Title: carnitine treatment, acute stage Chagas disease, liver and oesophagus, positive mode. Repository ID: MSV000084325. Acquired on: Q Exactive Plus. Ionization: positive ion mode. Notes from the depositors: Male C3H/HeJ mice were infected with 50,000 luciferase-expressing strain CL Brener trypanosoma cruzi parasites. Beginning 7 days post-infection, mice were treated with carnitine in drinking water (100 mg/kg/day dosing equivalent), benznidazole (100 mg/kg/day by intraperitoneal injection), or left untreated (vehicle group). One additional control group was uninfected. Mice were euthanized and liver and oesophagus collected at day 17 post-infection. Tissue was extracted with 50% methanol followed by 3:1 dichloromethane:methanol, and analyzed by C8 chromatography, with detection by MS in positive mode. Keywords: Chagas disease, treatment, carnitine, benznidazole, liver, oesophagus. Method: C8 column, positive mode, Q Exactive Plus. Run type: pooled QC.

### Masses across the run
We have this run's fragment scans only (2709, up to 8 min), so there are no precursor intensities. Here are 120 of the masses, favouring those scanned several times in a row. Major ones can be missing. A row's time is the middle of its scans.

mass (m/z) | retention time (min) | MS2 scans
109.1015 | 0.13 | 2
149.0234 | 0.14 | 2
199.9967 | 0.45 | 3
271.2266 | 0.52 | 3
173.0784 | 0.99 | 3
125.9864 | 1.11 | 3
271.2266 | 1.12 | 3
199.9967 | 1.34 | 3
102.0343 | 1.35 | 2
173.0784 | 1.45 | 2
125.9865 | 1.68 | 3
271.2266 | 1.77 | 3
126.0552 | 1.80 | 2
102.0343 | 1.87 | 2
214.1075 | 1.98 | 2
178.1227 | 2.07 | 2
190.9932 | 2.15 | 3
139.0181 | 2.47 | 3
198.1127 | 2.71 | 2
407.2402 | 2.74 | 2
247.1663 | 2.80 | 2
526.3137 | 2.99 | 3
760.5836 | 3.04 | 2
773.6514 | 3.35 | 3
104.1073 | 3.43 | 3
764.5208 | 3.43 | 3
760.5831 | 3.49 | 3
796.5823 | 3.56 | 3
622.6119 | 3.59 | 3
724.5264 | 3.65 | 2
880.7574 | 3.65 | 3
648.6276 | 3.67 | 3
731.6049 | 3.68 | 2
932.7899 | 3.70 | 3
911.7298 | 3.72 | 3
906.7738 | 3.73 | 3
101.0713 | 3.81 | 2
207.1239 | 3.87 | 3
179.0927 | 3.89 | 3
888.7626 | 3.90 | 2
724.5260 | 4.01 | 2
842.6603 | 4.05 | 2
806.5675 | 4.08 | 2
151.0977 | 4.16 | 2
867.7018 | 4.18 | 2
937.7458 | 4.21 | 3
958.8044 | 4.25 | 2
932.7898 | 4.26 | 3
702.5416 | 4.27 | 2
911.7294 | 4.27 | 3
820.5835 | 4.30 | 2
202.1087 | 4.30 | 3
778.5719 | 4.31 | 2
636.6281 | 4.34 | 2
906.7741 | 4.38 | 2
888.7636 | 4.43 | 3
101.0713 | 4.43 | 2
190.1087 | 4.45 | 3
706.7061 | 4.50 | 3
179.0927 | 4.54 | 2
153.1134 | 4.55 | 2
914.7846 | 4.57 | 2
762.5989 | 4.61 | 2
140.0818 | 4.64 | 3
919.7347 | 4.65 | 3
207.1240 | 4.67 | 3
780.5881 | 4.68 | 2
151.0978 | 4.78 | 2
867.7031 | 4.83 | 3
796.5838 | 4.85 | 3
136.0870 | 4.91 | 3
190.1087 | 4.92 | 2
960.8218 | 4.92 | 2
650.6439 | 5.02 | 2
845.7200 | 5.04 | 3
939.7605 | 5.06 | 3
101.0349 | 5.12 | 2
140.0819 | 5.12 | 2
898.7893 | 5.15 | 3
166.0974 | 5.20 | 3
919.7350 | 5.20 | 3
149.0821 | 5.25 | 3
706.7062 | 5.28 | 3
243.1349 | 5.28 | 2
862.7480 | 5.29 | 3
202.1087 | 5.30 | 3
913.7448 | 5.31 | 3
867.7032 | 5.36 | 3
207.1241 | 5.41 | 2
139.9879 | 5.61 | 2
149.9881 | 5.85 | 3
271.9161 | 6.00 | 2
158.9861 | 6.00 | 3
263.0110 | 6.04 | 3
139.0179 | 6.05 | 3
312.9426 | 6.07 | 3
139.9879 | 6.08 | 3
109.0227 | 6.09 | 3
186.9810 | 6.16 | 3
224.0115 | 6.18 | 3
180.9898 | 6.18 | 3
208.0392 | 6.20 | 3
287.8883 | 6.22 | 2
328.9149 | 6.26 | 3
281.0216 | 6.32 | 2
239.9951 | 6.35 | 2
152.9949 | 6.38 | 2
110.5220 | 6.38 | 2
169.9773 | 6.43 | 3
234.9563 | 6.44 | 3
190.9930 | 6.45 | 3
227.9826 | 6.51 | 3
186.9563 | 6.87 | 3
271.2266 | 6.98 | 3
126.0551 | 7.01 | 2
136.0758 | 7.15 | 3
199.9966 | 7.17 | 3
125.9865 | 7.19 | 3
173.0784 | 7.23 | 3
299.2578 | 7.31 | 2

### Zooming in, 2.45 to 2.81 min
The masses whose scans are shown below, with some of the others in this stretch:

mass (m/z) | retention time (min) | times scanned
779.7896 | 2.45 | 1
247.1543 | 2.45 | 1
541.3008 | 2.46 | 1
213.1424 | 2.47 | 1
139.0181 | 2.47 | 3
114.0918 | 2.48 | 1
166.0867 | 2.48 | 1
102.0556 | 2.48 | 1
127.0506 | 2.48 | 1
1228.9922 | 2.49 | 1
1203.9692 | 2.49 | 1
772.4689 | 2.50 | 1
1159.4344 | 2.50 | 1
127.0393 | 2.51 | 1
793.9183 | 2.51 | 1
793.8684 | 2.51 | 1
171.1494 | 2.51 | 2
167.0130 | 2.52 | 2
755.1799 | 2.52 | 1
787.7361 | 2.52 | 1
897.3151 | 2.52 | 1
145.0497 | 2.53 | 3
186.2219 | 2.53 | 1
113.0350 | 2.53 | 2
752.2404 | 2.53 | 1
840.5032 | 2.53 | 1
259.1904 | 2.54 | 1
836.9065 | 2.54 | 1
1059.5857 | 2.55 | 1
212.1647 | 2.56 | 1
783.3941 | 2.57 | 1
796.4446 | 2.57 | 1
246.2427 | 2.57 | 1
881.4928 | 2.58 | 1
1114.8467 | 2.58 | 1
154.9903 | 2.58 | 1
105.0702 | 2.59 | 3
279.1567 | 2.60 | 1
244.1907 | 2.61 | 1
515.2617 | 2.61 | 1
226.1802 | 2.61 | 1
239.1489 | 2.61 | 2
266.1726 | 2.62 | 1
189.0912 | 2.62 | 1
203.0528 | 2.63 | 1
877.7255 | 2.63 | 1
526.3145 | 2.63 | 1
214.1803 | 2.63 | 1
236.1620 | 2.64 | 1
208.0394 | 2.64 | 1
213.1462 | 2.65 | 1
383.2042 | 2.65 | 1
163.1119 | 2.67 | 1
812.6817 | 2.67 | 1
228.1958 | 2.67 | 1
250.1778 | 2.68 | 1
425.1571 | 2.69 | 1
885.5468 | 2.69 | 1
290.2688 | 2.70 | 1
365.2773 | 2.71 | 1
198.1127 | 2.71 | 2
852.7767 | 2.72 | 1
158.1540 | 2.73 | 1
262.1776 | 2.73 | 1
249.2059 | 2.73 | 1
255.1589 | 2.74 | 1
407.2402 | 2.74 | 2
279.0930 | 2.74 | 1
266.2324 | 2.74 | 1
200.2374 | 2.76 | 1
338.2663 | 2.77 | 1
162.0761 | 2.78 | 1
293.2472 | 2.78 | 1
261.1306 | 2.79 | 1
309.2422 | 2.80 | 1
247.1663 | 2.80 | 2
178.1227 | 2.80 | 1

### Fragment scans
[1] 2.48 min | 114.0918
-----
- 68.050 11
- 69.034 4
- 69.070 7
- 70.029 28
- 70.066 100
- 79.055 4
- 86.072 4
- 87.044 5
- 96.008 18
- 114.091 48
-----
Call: C6H12NO+; most likely C6H11NO as [M+H]+. No structure assigned. Estimated probability 0.80.
Assigned peaks: 68.050 = C4H6N+ | 69.034 = C4H5O+ | 69.070 = C5H9+ | 70.029 = C3H4NO+ | 70.066 = C4H8N+ | 114.091 = C6H12NO+ (precursor)

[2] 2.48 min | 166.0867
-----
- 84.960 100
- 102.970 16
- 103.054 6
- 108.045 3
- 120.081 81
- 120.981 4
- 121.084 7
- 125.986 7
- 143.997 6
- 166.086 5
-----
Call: C9H12NO2+; most likely C9H11NO2 as [M+H]+. No structure assigned. Some main peaks are unassigned, so the spectrum may be mixed.

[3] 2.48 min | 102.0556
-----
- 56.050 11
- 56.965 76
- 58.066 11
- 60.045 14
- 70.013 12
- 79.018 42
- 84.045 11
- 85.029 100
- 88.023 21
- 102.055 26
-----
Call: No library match. No formula scored well. Mass differences fit NH3 to 85.029, H2O to 84.045, C2H2O to 60.045, CO2 to 58.066. By mass alone: 85.029 C4H5O2+, 84.045 C4H6NO+, 60.045 C2H6NO+, 58.066 C3H8N+, 56.050 C3H6N+.

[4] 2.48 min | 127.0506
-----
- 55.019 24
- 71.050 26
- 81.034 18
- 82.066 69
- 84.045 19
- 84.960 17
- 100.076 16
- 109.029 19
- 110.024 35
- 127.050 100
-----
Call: C5H7N2O2+; most likely C5H6N2O2 as [M+H]+. No structure assigned.

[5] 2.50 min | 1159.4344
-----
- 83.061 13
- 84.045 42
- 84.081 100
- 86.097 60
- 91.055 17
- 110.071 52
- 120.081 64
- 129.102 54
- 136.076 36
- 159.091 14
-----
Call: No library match. No formula scored well. By mass alone: 159.091 C10H11N2+, 136.076 C8H10NO+, 129.102 C6H13N2O+, 120.081 C8H10N+, 110.071 C5H8N3+, 91.055 C7H7+, 86.097 C5H12N+, 84.081 C5H10N+, 84.045 C4H6NO+, 83.061 C4H7N2+.

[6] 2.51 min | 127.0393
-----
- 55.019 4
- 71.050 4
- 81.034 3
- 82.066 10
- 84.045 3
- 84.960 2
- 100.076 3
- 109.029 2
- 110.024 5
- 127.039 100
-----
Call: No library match. No formula scored well. Mass differences fit H2O to 109.029, CH2O2 to 81.034. By mass alone: 109.029 C6H5O2+, 81.034 C5H5O+, 71.050 C4H7O+, 55.019 C3H3O+.

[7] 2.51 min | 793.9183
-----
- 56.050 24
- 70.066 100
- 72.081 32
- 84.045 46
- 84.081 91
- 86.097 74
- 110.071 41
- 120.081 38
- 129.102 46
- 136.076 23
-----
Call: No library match. No formula scored well. By mass alone: 136.076 C8H10NO+, 129.102 C6H13N2O+, 120.081 C8H10N+, 110.071 C5H8N3+, 86.097 C5H12N+, 84.081 C5H10N+, 84.045 C4H6NO+, 72.081 C4H10N+, 70.066 C4H8N+, 56.050 C3H6N+.

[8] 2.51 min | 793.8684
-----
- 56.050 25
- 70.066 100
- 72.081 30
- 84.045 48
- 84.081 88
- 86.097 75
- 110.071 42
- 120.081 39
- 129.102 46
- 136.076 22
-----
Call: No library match. No formula scored well. By mass alone: 136.076 C8H10NO+, 129.102 C6H13N2O+, 120.081 C8H10N+, 110.071 C5H8N3+, 86.097 C5H12N+, 84.081 C5H10N+, 84.045 C4H6NO+, 72.081 C4H10N+, 70.066 C4H8N+, 56.050 C3H6N+.

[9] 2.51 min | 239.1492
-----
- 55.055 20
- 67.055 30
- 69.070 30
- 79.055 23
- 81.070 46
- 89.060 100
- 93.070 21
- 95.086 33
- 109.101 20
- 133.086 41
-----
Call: Best ion formula, uncertain: C10H23O6+. This scan alone may not settle the call. Estimated probability 0.81.
Assigned peaks: 55.055 = C4H7+ | 67.055 = C5H7+ | 69.070 = C5H9+ | 79.055 = C6H7+ | 81.070 = C6H9+ | 89.060 = C4H9O2+ | 93.070 = C7H9+ | 95.086 = C7H11+ | 109.101 = C8H13+ | 133.086 = C6H13O3+

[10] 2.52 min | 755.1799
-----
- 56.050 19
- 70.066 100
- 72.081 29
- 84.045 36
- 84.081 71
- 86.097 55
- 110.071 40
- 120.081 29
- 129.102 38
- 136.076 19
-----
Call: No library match. No formula scored well. By mass alone: 136.076 C8H10NO+, 129.102 C6H13N2O+, 120.081 C8H10N+, 110.071 C5H8N3+, 86.097 C5H12N+, 84.081 C5H10N+, 84.045 C4H6NO+, 72.081 C4H10N+, 70.066 C4H8N+, 56.050 C3H6N+.

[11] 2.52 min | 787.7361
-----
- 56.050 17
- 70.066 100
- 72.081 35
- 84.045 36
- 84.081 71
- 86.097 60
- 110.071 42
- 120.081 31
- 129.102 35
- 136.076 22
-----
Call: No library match. No formula scored well. By mass alone: 136.076 C8H10NO+, 129.102 C6H13N2O+, 120.081 C8H10N+, 110.071 C5H8N3+, 86.097 C5H12N+, 84.081 C5H10N+, 84.045 C4H6NO+, 72.081 C4H10N+, 70.066 C4H8N+, 56.050 C3H6N+.

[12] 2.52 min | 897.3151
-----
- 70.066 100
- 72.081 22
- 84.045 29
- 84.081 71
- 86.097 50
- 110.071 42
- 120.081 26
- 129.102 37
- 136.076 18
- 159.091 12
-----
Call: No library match. No formula scored well. By mass alone: 136.076 C8H10NO+, 129.102 C6H13N2O+, 120.081 C8H10N+, 110.071 C5H8N3+, 86.097 C5H12N+, 84.081 C5H10N+, 84.045 C4H6NO+, 72.081 C4H10N+, 70.066 C4H8N+.

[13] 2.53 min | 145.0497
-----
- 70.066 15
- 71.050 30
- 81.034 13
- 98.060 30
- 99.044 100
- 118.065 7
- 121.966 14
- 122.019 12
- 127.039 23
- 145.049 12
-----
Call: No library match. No formula scored well. Mass differences fit H2O to 127.039, CH2O2 to 99.044, CH2O2 + H2O to 81.034, C2H2O3 to 71.050. By mass alone: 127.039 C6H7O3+, 99.044 C5H7O2+, 81.034 C5H5O+, 71.050 C4H7O+.

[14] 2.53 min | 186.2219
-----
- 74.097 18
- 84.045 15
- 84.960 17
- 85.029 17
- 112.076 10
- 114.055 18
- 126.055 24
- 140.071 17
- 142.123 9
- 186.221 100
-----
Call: Best ion formula, uncertain: C12H28N+. This scan alone may not settle the call.

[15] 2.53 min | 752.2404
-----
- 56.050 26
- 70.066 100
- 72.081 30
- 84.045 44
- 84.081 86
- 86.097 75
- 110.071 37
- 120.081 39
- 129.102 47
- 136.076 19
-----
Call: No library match. Tentative formulas, best first: C35H38N5O14+, score 0.09. By mass alone: 136.076 C8H10NO+, 129.102 C6H13N2O+, 120.081 C8H10N+, 110.071 C5H8N3+, 86.097 C5H12N+, 84.081 C5H10N+, 84.045 C4H6NO+, 72.081 C4H10N+, 70.066 C4H8N+, 56.050 C3H6N+.

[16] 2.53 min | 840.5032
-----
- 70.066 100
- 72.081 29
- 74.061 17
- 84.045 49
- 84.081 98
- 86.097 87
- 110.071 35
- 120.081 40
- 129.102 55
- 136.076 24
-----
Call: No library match. No formula scored well. By mass alone: 136.076 C8H10NO+, 129.102 C6H13N2O+, 120.081 C8H10N+, 110.071 C5H8N3+, 86.097 C5H12N+, 84.081 C5H10N+, 84.045 C4H6NO+, 74.061 C3H8NO+, 72.081 C4H10N+, 70.066 C4H8N+.

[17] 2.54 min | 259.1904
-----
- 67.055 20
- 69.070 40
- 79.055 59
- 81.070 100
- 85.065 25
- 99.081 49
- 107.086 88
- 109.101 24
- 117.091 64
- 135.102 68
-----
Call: C14H27O4+; most likely C14H26O4 as [M+H]+. No structure assigned. Estimated probability 0.91.
Assigned peaks: 67.055 = C5H7+ | 69.070 = C5H9+ | 79.055 = C6H7+ | 81.070 = C6H9+ | 85.065 = C5H9O+ | 99.081 = C6H11O+ | 107.086 = C8H11+ | 109.101 = C8H13+ | 117.091 = C6H13O2+ | 135.102 = C6H15O3+

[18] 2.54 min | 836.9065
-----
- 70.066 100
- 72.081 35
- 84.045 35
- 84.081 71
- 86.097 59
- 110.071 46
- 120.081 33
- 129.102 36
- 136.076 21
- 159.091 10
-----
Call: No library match. No formula scored well. By mass alone: 159.091 C10H11N2+, 136.076 C8H10NO+, 129.102 C6H13N2O+, 120.081 C8H10N+, 110.071 C5H8N3+, 86.097 C5H12N+, 84.081 C5H10N+, 84.045 C4H6NO+, 72.081 C4H10N+, 70.066 C4H8N+.

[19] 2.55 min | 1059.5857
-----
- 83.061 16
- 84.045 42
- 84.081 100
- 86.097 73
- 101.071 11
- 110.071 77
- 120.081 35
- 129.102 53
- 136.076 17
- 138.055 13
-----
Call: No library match. No formula scored well. By mass alone: 138.055 C7H8NO2+, 136.076 C8H10NO+, 129.102 C6H13N2O+, 120.081 C8H10N+, 110.071 C5H8N3+, 101.071 C4H9N2O+, 86.097 C5H12N+, 84.081 C5H10N+, 84.045 C4H6NO+, 83.061 C4H7N2+.

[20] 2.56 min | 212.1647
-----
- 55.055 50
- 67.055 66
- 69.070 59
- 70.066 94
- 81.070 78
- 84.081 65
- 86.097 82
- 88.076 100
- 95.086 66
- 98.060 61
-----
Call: Composition C12H22NO2+; not identified further. This scan alone may not settle the call. Estimated probability 0.96.
Assigned peaks: 55.055 = C4H7+ | 67.055 = C5H7+ | 69.070 = C5H9+ | 70.066 = C4H8N+ | 81.070 = C6H9+ | 84.081 = C5H10N+ | 86.097 = C5H12N+ | 88.076 = C4H10NO+ | 95.086 = C7H11+ | 98.060 = C5H8NO+

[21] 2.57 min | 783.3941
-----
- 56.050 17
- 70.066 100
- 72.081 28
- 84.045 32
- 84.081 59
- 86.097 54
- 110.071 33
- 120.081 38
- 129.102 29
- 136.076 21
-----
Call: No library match. No formula scored well. By mass alone: 136.076 C8H10NO+, 129.102 C6H13N2O+, 120.081 C8H10N+, 110.071 C5H8N3+, 86.097 C5H12N+, 84.081 C5H10N+, 84.045 C4H6NO+, 72.081 C4H10N+, 70.066 C4H8N+, 56.050 C3H6N+.

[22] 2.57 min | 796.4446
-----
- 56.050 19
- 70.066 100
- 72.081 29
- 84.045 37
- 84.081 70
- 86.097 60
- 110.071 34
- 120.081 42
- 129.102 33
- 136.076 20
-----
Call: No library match. No formula scored well. By mass alone: 136.076 C8H10NO+, 129.102 C6H13N2O+, 120.081 C8H10N+, 110.071 C5H8N3+, 86.097 C5H12N+, 84.081 C5H10N+, 84.045 C4H6NO+, 72.081 C4H10N+, 70.066 C4H8N+, 56.050 C3H6N+.

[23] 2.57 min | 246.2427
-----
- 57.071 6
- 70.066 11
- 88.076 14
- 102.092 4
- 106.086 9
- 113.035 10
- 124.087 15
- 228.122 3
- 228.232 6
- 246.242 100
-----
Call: Composition C14H32NO2+; not identified further. Estimated probability 0.99.
Assigned peaks: 57.071 = C4H9+ | 228.232 = C14H30NO+ | 246.242 = C14H32NO2+ (precursor)

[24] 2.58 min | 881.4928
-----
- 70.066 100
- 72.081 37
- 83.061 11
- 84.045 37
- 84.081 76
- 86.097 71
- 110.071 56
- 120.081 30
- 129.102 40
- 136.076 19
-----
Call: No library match. No formula scored well. By mass alone: 136.076 C8H10NO+, 129.102 C6H13N2O+, 120.081 C8H10N+, 110.071 C5H8N3+, 86.097 C5H12N+, 84.081 C5H10N+, 84.045 C4H6NO+, 83.061 C4H7N2+, 72.081 C4H10N+, 70.066 C4H8N+.

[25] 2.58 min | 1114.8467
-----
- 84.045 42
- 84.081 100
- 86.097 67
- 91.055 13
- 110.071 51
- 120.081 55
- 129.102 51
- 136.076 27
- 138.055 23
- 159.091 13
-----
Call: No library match. No formula scored well. By mass alone: 138.055 C7H8NO2+, 136.076 C8H10NO+, 129.102 C6H13N2O+, 120.081 C8H10N+, 110.071 C5H8N3+, 91.055 C7H7+, 86.097 C5H12N+, 84.081 C5H10N+, 84.045 C4H6NO+.

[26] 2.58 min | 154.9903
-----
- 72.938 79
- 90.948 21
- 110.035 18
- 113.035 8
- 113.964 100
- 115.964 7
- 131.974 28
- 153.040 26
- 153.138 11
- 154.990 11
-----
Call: Reads as iron adduct ion (FeC4H7N2O+). Estimated probability 0.94.

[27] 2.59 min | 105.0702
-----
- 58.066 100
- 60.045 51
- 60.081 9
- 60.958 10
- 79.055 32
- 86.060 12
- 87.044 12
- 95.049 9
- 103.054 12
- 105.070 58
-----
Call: Best ion formula, uncertain: C8H9+. This scan alone may not settle the call. Some main peaks are unassigned, so the spectrum may be mixed.

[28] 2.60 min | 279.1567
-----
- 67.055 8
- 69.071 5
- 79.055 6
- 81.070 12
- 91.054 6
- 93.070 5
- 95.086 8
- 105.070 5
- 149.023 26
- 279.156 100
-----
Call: Best ion formula, uncertain: C14H24NaO4+. Estimated probability 0.72.
Assigned peaks: 67.055 = C5H7+ | 69.071 = C5H9+ | 79.055 = C6H7+ | 81.070 = C6H9+ | 91.054 = C7H7+ | 93.070 = C7H9+ | 95.086 = C7H11+ | 105.070 = C8H9+ | 279.156 = C14H24NaO4+ (precursor)

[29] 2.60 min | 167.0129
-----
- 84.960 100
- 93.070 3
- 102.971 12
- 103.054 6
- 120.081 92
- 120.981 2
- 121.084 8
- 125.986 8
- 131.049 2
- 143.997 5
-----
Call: Reads as calcium adduct ion (CaC5H7N2O2+). This scan alone may not settle the call. Estimated probability 0.84.

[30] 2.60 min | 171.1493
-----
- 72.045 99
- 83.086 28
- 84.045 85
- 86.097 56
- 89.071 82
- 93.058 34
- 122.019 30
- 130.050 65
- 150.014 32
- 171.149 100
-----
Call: Best ion formula, uncertain: C9H19N2O+. Estimated probability 0.57.
Assigned peaks: 72.045 = C3H6NO+ | 83.086 = C6H11+ | 84.045 = C4H6NO+ | 86.097 = C5H12N+ | 89.071 = C3H9N2O+ | 93.058 = C6H7N+• | 171.149 = C9H19N2O+ (precursor)

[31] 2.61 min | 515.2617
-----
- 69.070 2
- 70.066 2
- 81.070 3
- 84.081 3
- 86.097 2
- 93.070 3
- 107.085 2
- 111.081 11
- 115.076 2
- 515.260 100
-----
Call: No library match. No formula scored well. By mass alone: 115.076 C6H11O2+, 111.081 C7H11O+, 107.085 C8H11+, 93.070 C7H9+, 86.097 C5H12N+, 84.081 C5H10N+, 81.070 C6H9+, 70.066 C4H8N+, 69.070 C5H9+.

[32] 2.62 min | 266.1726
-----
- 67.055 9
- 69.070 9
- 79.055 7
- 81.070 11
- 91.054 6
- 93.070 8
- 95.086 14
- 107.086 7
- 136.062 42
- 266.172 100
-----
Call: Composition C13H25NNaO3+; not identified further. Another ion of the same compound would help confirm this. Estimated probability 0.98.
Assigned peaks: 67.055 = C5H7+ | 69.070 = C5H9+ | 79.055 = C6H7+ | 81.070 = C6H9+ | 91.054 = C7H7+ | 93.070 = C7H9+ | 95.086 = C7H11+ | 107.086 = C8H11+ | 266.172 = C13H25NNaO3+ (precursor)

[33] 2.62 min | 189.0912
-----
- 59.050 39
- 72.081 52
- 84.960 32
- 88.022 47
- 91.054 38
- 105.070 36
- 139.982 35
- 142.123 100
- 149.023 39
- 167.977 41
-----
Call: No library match. No formula scored well. By mass alone: 142.123 C8H16NO+, 105.070 C8H9+, 91.054 C7H7+, 72.081 C4H10N+, 59.050 C3H7O+.

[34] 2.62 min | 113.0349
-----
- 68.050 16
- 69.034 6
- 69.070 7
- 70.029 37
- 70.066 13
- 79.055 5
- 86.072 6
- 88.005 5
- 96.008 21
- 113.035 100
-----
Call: [M+H]+ of C4H4N2O2; best candidate, uncertain: Uracil, O=c1cc[nH]c(=O)[nH]1.

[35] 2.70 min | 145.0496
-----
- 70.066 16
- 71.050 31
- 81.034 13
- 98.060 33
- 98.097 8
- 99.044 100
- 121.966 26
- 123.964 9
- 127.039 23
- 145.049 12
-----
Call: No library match. No formula scored well. Mass differences fit H2O to 127.039, CH2O2 to 99.044, CH2O2 + H2O to 81.034, C2H2O3 to 71.050. By mass alone: 127.039 C6H7O3+, 99.044 C5H7O2+, 81.034 C5H5O+, 71.050 C4H7O+.

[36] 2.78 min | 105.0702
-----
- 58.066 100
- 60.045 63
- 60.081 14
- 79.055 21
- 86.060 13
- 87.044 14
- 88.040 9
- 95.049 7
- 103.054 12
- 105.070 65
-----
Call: Best ion formula, uncertain: C8H9+. This scan alone may not settle the call. Some main peaks are unassigned, so the spectrum may be mixed.

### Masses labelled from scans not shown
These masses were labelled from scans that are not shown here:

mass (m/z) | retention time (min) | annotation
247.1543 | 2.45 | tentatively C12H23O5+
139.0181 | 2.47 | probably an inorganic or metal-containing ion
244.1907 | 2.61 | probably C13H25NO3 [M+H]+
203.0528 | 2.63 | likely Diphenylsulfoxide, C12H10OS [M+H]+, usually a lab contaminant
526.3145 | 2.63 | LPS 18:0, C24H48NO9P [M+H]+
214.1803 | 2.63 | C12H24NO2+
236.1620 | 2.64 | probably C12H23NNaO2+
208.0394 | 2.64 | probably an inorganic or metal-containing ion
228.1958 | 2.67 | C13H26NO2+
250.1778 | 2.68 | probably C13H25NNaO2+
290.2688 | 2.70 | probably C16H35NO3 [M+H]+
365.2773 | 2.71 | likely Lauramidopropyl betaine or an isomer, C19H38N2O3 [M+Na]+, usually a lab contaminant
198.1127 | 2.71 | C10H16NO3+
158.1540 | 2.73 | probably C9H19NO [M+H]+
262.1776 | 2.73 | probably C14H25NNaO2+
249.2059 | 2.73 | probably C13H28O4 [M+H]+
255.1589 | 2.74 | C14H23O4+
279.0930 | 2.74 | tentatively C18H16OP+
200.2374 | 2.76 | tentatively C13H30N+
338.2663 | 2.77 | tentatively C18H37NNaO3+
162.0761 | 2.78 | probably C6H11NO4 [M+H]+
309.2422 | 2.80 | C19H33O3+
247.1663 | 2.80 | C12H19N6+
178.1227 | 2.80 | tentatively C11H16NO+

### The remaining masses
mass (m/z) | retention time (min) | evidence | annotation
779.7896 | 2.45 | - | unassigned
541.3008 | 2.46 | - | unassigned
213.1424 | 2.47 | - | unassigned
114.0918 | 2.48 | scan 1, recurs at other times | probably C6H11NO [M+H]+ (perhaps background, or a peak's tail)
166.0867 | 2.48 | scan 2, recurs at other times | probably C9H11NO2 [M+H]+ (the spectrum may be mixed) (perhaps background, or a peak's tail)
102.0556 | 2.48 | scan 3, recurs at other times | unassigned (perhaps background, or a peak's tail)
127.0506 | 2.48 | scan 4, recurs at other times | probably C5H6N2O2 [M+H]+ (perhaps background, or a peak's tail)
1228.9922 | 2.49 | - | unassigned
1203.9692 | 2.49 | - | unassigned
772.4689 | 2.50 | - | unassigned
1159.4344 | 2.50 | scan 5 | unassigned
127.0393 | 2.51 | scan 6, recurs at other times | unassigned (perhaps background, or a peak's tail)
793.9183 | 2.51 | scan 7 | unassigned
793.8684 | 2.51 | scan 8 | unassigned
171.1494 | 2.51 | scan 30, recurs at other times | tentatively C9H19N2O+ (perhaps background, or a peak's tail)
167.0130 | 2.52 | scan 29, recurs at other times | probably a calcium adduct ion (perhaps background, or a peak's tail)
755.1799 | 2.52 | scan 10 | unassigned
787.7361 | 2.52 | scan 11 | unassigned
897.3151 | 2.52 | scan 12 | unassigned
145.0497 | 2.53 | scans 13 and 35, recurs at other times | unassigned (perhaps background, or a peak's tail)
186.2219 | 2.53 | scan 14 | tentatively C12H28N+
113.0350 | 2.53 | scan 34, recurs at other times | tentatively Uracil, C4H4N2O2 [M+H]+ (perhaps background, or a peak's tail)
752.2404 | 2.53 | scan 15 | unassigned
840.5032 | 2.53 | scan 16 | unassigned
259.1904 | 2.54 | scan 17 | probably C14H26O4 [M+H]+
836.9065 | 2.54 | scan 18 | unassigned
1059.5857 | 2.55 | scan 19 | unassigned
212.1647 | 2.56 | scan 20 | probably C12H22NO2+
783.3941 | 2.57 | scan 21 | unassigned
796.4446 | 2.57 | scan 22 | unassigned
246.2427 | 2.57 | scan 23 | C14H32NO2+
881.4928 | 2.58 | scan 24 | unassigned
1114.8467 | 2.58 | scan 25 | unassigned
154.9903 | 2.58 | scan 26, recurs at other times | probably an iron adduct ion (perhaps background, or a peak's tail)
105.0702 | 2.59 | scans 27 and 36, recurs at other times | tentatively C8H9+ (the spectrum may be mixed) (perhaps background, or a peak's tail)
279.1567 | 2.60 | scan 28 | tentatively C14H24NaO4+
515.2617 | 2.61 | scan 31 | unassigned
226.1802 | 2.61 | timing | probably [M+H-H2O]+ of the molecule that gives 244.1907 (C13H25NO3)
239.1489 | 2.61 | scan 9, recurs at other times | tentatively C10H23O6+ (perhaps background, or a peak's tail)
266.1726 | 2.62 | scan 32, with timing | probably [M+Na]+ of the molecule that gives 244.1907 (C13H25NO3)
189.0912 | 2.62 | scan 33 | unassigned
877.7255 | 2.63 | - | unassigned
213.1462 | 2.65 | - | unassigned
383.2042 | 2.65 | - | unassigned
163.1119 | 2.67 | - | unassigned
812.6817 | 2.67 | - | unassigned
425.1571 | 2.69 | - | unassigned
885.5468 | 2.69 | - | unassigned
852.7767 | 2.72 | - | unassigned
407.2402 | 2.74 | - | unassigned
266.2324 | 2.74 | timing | probably [M+NH4]+ of the molecule that gives 249.2059 (C13H28O4)
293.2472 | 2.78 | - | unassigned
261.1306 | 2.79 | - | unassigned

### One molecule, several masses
- At 2.61 min, 3 masses probably come from one molecule, C13H25NO3: 244.1907 [M+H]+, 266.1726 [M+Na]+ and 226.1802 [M+H-H2O]+.
- At 2.73 min, 2 masses probably come from one molecule, C13H28O4: 249.2059 [M+H]+ and 266.2324 [M+NH4]+.